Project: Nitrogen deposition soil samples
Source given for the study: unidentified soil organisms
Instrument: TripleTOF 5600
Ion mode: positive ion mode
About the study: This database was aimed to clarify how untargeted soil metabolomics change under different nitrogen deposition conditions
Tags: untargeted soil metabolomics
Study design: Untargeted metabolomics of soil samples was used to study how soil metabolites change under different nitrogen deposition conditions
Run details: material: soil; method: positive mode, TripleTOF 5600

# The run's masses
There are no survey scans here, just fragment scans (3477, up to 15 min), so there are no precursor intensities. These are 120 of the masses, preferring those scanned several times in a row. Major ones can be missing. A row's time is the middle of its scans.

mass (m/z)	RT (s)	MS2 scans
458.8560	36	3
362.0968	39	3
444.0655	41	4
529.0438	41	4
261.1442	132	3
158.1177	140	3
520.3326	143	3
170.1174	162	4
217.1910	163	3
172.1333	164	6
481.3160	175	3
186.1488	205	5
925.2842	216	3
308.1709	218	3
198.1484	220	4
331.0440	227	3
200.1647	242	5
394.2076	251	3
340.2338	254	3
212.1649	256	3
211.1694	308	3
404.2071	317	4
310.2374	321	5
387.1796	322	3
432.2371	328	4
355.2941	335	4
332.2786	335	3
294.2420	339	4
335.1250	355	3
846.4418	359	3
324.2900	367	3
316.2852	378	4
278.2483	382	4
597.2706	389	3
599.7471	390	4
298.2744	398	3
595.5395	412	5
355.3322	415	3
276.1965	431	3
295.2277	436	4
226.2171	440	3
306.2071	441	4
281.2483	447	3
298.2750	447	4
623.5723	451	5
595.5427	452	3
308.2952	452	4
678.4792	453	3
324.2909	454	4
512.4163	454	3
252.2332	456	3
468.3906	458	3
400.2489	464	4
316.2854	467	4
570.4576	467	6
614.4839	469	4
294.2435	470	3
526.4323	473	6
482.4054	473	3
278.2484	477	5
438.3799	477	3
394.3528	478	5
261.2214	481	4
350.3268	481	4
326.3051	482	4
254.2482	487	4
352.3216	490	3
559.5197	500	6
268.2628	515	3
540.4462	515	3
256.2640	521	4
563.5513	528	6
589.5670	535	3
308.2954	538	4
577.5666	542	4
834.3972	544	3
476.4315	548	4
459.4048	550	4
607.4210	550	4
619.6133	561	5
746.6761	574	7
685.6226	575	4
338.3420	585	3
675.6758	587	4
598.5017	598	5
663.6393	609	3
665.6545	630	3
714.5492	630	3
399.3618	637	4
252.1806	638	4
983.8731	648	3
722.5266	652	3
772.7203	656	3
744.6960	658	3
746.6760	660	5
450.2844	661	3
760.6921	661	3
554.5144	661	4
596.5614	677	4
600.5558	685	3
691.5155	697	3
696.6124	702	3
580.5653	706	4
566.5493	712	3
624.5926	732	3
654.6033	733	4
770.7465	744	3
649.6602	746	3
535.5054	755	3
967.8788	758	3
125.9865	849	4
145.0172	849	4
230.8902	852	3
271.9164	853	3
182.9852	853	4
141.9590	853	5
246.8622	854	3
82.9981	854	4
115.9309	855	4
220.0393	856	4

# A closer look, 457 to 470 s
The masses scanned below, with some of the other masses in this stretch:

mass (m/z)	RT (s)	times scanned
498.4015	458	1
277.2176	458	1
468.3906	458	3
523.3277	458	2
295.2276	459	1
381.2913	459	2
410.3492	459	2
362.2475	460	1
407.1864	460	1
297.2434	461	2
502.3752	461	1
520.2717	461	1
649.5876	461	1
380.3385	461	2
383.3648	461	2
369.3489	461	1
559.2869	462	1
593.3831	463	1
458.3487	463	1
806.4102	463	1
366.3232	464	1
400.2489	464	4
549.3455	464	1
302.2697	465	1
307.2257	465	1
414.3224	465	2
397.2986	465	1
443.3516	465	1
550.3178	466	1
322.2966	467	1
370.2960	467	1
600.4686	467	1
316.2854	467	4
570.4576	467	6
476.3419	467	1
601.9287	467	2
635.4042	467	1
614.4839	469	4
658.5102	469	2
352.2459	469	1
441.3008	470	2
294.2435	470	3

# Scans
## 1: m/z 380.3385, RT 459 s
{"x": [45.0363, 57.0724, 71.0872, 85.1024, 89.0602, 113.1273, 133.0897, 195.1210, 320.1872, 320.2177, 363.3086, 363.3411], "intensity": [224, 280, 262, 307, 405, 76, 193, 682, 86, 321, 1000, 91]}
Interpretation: [M+NH4]+ of C20H42O5; probably 3,6,9,12-Tetraoxatetracosan-1-ol, CCCCCCCCCCCCOCCOCCOCCOCCO or a near isomer.
Peak formulas, by exact mass:
  363.3086 C20H43O5+
  85.1024 C6H13+
  71.0872 C5H11+
Structure candidates for C20H42O5 [M+NH4]+, most likely first:
  3,6,9,12-Tetraoxatetracosan-1-ol, CCCCCCCCCCCCOCCOCCOCCOCCO, p=43%
  2-[2-[2-[2-(4-methylundecoxy)ethoxy]ethoxy]ethoxy]ethanol, CCCCCCCC(C)CCCOCCOCCOCCOCCO, p=3%
  other, p=54%

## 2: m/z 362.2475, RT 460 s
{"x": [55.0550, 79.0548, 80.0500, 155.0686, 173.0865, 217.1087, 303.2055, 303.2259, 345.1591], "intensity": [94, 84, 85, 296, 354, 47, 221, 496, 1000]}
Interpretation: Best ion formula, uncertain: C20H37KNO2+. Another ion of the same compound would help confirm this. Some main peaks are unassigned, so the spectrum may be mixed.

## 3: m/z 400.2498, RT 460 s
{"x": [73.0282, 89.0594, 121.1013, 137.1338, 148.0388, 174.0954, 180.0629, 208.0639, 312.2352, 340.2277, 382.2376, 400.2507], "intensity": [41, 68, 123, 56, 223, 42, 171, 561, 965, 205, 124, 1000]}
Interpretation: Neutral losses: H2O to 382.2376, C2H4O2 to 340.2277. By mass alone: 137.1338 C10H17+, 89.0594 C4H9O2+. Candidate ion formulas, none certain: C19H39NNaO4S+ 0.17.

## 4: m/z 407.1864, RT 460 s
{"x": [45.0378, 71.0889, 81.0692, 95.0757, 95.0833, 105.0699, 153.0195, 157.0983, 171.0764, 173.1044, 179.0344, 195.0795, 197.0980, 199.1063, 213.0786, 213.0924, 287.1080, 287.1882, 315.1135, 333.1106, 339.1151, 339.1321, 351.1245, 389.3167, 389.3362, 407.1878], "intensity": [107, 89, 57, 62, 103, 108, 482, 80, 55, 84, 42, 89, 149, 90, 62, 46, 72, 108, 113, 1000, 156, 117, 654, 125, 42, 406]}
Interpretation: Likely formula C25H26O5 ([M+H]+, ion C25H27O5+). A better scan would help confirm this.
Peak formulas, by exact mass:
  407.1878 C25H27O5+ (precursor)
  351.1245 C21H19O5+
  333.1106 C21H17O4+
  287.1080 C20H15O2+
  213.0924 C14H13O2+
  197.0980 C14H13O+
  195.0795 C14H11O+
  179.0344 C9H7O4+
  153.0195 C7H5O4+
  105.0699 C8H9+
  81.0692 C6H9+

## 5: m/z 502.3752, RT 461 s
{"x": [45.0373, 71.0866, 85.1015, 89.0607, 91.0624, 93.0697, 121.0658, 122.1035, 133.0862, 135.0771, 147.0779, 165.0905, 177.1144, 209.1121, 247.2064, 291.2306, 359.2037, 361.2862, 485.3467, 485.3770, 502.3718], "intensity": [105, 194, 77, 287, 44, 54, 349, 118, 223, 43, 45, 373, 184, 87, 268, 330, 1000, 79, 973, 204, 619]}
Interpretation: Likely formula C27H48O7 ([M+NH4]+, ion C27H52NO7+).
Peak formulas, by exact mass:
  502.3718 C27H52NO7+ (precursor)
  485.3467 C27H49O7+
  359.2037 C18H31O7+
  247.2064 C17H27O+
  165.0905 C10H13O2+
  121.0658 C8H9O+
  93.0697 C7H9+
  85.1015 C6H13+
  71.0866 C5H11+
Structure candidates for C27H48O7 [M+NH4]+, most likely first:
  CCCCCCC(C)(C)c1ccc(OCCOCCOCCOCCOCCOCCO)cc1, p=13%
  CCCCCCCCCc1ccc(OCCOCCOCCOCCOCCOCCO)cc1, p=12%
  other, p=75%

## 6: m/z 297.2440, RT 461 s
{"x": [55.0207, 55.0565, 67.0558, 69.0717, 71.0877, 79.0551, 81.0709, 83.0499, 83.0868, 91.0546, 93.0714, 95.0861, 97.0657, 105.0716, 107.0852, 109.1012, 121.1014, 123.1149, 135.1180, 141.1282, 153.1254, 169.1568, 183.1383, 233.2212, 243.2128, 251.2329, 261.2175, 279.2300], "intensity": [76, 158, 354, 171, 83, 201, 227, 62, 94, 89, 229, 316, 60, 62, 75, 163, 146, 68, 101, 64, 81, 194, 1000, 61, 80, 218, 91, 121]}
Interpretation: Composition C18H33O3+; not identified further.
Peak formulas, by exact mass:
  279.2300 C18H31O2+
  243.2128 C18H27+
  183.1383 C11H19O2+
  141.1282 C9H17O+
  135.1180 C10H15+
  121.1014 C9H13+
  109.1012 C8H13+
  107.0852 C8H11+
  97.0657 C6H9O+
  95.0861 C7H11+
  93.0714 C7H9+
  91.0546 C7H7+
  83.0868 C6H11+
  83.0499 C5H7O+
  81.0709 C6H9+
  79.0551 C6H7+
  67.0558 C5H7+

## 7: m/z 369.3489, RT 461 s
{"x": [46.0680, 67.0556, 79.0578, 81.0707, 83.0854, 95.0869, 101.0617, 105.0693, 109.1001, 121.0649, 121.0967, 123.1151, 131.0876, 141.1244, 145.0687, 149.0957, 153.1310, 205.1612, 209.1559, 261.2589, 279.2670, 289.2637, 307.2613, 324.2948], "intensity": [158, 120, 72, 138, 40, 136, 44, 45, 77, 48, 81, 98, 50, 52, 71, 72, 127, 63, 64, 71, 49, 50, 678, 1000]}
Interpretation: Composition C22H45N2O2+; not identified further. A better scan would help confirm this. Some main peaks are unassigned, so the spectrum may be mixed.

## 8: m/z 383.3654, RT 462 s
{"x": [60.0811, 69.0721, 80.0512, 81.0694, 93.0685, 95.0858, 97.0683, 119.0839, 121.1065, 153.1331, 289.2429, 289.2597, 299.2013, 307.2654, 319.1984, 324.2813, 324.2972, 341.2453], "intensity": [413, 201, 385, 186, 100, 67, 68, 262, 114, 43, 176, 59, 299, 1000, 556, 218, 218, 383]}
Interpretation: By mass alone: 95.0858 C7H11+, 60.0811 C3H10N+.

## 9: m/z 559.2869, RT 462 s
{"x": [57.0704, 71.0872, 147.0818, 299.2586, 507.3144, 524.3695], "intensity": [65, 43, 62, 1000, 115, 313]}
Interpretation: Tentatively the lipid LPI 15:0 (C24H47O12P, [M+H]+).
Peak formulas, by exact mass:
  299.2586 C18H35O3+
  147.0818 C10H11O+
  57.0704 C4H9+

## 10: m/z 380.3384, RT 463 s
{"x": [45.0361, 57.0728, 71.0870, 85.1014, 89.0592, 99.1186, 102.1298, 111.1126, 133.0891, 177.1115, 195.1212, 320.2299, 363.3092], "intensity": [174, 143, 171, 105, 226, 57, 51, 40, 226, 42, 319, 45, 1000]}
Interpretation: [M+NH4]+ of C20H42O5; probably 3,6,9,12-Tetraoxatetracosan-1-ol, CCCCCCCCCCCCOCCOCCOCCOCCO or a near isomer.
Peak formulas, by exact mass:
  363.3092 C20H43O5+
  195.1212 C8H19O5+
  85.1014 C6H13+
  71.0870 C5H11+
Structure candidates for C20H42O5 [M+NH4]+, most likely first:
  3,6,9,12-Tetraoxatetracosan-1-ol, CCCCCCCCCCCCOCCOCCOCCOCCO, p=39%
  2-[2-[2-[2-(3-methylundecoxy)ethoxy]ethoxy]ethoxy]ethanol, CCCCCCCCC(C)CCOCCOCCOCCOCCO, p=6%
  other, p=55%

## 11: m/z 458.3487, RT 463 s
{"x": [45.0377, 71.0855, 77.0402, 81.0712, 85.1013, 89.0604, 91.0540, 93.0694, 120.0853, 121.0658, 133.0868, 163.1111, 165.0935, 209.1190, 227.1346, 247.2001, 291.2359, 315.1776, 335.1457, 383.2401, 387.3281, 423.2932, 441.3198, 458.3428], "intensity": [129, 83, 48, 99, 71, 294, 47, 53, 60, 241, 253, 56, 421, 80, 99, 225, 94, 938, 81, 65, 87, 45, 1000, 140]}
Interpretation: Tentatively CCCCCCC(C)(C)c1ccc(OCCOCCOCCOCCOCCO)cc1 or a related isomer (C25H44O6, [M+NH4]+).
Peak formulas, by exact mass:
  458.3428 C25H48NO6+ (precursor)
  441.3198 C25H45O6+
  315.1776 C16H27O6+
  209.1190 C12H17O3+
  163.1111 C11H15O+
  121.0658 C8H9O+
  93.0694 C7H9+
  91.0540 C7H7+
  85.1013 C6H13+
  81.0712 C6H9+
  77.0402 C6H5+
  71.0855 C5H11+
Structure candidates for C25H44O6 [M+NH4]+, most likely first:
  CCCCCCC(C)(C)c1ccc(OCCOCCOCCOCCOCCO)cc1, p=39%
  CCCCCCCCCc1ccc(OCCOCCOCCOCCOCCO)cc1, p=6%
  CCC(C)CCC(CC)c1ccc(OCCOCCOCCOCCOCCO)cc1, p=4%
  CCCCCC(C)(CC)c1ccc(OCCOCCOCCOCCOCCO)cc1, p=4%
  other, p=47%

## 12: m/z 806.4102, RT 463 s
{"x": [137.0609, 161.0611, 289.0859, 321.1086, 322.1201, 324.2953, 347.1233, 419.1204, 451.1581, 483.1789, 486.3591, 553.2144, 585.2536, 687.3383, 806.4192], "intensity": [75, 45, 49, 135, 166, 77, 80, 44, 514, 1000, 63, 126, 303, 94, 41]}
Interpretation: Best ion formula, uncertain: C45H60NO12+.
Peak formulas, by exact mass:
  806.4192 C45H60NO12+ (precursor)
  585.2536 C35H37O8+
  486.3591 C30H48NO4+
  483.1789 C30H27O6+
  451.1581 C22H27O10+
  419.1204 C17H23O12+
  289.0859 C19H13O3+
  161.0611 C10H9O2+
  137.0609 C8H9O2+

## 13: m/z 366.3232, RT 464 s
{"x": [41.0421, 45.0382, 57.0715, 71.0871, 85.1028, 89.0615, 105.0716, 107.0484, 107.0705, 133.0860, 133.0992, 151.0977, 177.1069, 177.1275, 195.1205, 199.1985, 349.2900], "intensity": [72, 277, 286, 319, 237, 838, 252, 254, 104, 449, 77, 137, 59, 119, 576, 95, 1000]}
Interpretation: Likely formula C19H40O5 ([M+NH4]+, ion C19H44NO5+). Some main peaks are unassigned, so the spectrum may be mixed.

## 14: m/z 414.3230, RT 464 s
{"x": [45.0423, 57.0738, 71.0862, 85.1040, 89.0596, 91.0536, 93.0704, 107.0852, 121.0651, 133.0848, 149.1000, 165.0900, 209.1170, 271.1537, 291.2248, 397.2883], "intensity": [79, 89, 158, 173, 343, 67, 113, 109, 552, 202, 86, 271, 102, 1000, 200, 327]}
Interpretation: Likely formula C23H40O5 ([M+NH4]+, ion C23H44NO5+).
Peak formulas, by exact mass:
  271.1537 C14H23O5+
  209.1170 C12H17O3+
  165.0900 C10H13O2+
  121.0651 C8H9O+
  107.0852 C8H11+
  93.0704 C7H9+
  91.0536 C7H7+
  71.0862 C5H11+

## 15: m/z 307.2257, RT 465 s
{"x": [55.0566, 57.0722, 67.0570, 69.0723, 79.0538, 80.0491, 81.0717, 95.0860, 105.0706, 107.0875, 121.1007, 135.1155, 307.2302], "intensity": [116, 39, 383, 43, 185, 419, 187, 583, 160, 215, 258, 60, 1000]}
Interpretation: Likely formula C19H30O3 ([M+H]+, ion C19H31O3+).

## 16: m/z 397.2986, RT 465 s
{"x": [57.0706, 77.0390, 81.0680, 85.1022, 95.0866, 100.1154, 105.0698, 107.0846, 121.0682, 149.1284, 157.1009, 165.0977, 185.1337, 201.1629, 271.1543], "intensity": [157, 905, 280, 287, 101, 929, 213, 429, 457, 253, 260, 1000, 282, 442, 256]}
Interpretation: By mass alone: 95.0866 C7H11+, 85.1022 C6H13+, 77.0390 C6H5+, 57.0706 C4H9+.

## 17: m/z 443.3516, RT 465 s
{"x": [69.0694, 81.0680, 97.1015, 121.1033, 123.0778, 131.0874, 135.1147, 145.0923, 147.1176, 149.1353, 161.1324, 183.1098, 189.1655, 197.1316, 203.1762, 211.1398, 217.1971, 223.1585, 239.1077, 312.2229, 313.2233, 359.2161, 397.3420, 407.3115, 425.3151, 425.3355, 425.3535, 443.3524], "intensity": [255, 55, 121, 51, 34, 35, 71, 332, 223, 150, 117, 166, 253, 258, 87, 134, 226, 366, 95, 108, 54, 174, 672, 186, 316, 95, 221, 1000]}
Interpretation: Best ion formula, uncertain: C29H47O3+.

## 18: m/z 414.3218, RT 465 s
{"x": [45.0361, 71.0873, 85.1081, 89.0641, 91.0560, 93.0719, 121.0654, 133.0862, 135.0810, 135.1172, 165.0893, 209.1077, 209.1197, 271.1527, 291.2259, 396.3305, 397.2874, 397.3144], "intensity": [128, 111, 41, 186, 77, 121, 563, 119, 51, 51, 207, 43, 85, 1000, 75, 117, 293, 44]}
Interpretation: Likely formula C23H40O5 ([M+NH4]+, ion C23H44NO5+). A better scan would help confirm this.
Peak formulas, by exact mass:
  271.1527 C14H23O5+
  135.1172 C10H15+
  135.0810 C9H11O+
  121.0654 C8H9O+
Structure candidates for C23H40O5 [M+NH4]+, most likely first:
  CCCCCCC(C)(C)c1ccc(OCCOCCOCCOCCO)cc1, p=31%
  nonoxynol 4, CCCCCCCCCc1ccc(OCCOCCOCCOCCO)cc1, p=5%
  other, p=64%

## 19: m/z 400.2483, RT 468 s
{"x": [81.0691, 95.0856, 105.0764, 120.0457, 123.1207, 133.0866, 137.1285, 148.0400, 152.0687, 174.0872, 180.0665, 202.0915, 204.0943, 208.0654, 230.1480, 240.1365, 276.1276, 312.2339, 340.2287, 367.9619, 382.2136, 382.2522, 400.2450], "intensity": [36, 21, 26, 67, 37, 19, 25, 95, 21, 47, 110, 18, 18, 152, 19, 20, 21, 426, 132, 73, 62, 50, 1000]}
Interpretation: Best ion formula, uncertain: C24H34NO4+.
Peak formulas, by exact mass:
  400.2450 C24H34NO4+ (precursor)
  340.2287 C22H30NO2+
  312.2339 C21H30NO+
  180.0665 C9H10NO3+
  148.0400 C8H6NO2+
  120.0457 C7H6NO+
  95.0856 C7H11+
  81.0691 C6H9+

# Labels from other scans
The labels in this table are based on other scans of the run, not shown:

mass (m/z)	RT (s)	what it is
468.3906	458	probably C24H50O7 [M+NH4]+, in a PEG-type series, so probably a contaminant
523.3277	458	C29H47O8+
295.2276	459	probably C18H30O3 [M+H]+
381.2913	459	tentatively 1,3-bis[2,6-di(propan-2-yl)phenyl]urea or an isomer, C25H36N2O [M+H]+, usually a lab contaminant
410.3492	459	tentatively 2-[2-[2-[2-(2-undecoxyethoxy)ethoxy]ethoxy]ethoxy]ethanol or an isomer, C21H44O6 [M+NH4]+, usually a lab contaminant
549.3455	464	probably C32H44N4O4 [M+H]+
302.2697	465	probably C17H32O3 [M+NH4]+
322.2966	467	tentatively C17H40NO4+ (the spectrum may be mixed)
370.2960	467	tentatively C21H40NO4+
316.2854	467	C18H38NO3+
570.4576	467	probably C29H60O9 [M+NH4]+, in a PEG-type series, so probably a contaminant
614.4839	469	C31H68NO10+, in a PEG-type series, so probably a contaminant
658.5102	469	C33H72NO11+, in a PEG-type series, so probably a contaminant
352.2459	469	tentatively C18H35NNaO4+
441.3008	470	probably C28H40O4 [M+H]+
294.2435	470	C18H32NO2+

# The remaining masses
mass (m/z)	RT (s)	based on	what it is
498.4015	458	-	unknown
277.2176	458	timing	probably [M+H-H2O]+ of the molecule that gives 295.2276 (C18H30O3)
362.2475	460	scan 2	tentatively C20H37KNO2+ (the spectrum may be mixed)
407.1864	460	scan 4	probably C25H26O5 [M+H]+
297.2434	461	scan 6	C18H33O3+
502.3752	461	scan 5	probably C27H48O7 [M+NH4]+
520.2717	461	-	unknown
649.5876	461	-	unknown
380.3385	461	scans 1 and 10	likely 3,6,9,12-Tetraoxatetracosan-1-ol or an isomer, C20H42O5 [M+NH4]+, usually a lab contaminant
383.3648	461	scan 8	unknown
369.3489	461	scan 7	probably C22H45N2O2+ (the spectrum may be mixed)
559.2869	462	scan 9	tentatively LPI 15:0, C24H47O12P [M+H]+
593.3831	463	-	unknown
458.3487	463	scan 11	tentatively CCCCCCC(C)(C)c1ccc(OCCOCCOCCOCCOCCO)cc1 or an isomer, C25H44O6 [M+NH4]+, usually a lab contaminant
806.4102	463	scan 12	tentatively C45H60NO12+
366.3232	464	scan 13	probably C19H40O5 [M+NH4]+ (the spectrum may be mixed)
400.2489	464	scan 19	tentatively C24H34NO4+
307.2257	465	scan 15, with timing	probably C19H30O3 [M+H]+, though it may just be [M+Na]+ of the molecule that gives 302.2697 (C17H32O3)
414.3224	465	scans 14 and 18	probably C23H40O5 [M+NH4]+
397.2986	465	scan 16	unknown
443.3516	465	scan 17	tentatively C29H47O3+
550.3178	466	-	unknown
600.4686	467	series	probably an ethoxylated polymer, in a series with steps of C2H4O
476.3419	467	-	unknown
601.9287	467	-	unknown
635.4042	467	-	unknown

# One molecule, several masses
- At 459 s, 2 masses probably come from one molecule, C18H30O3: 295.2276 [M+H]+ and 277.2176 [M+H-H2O]+.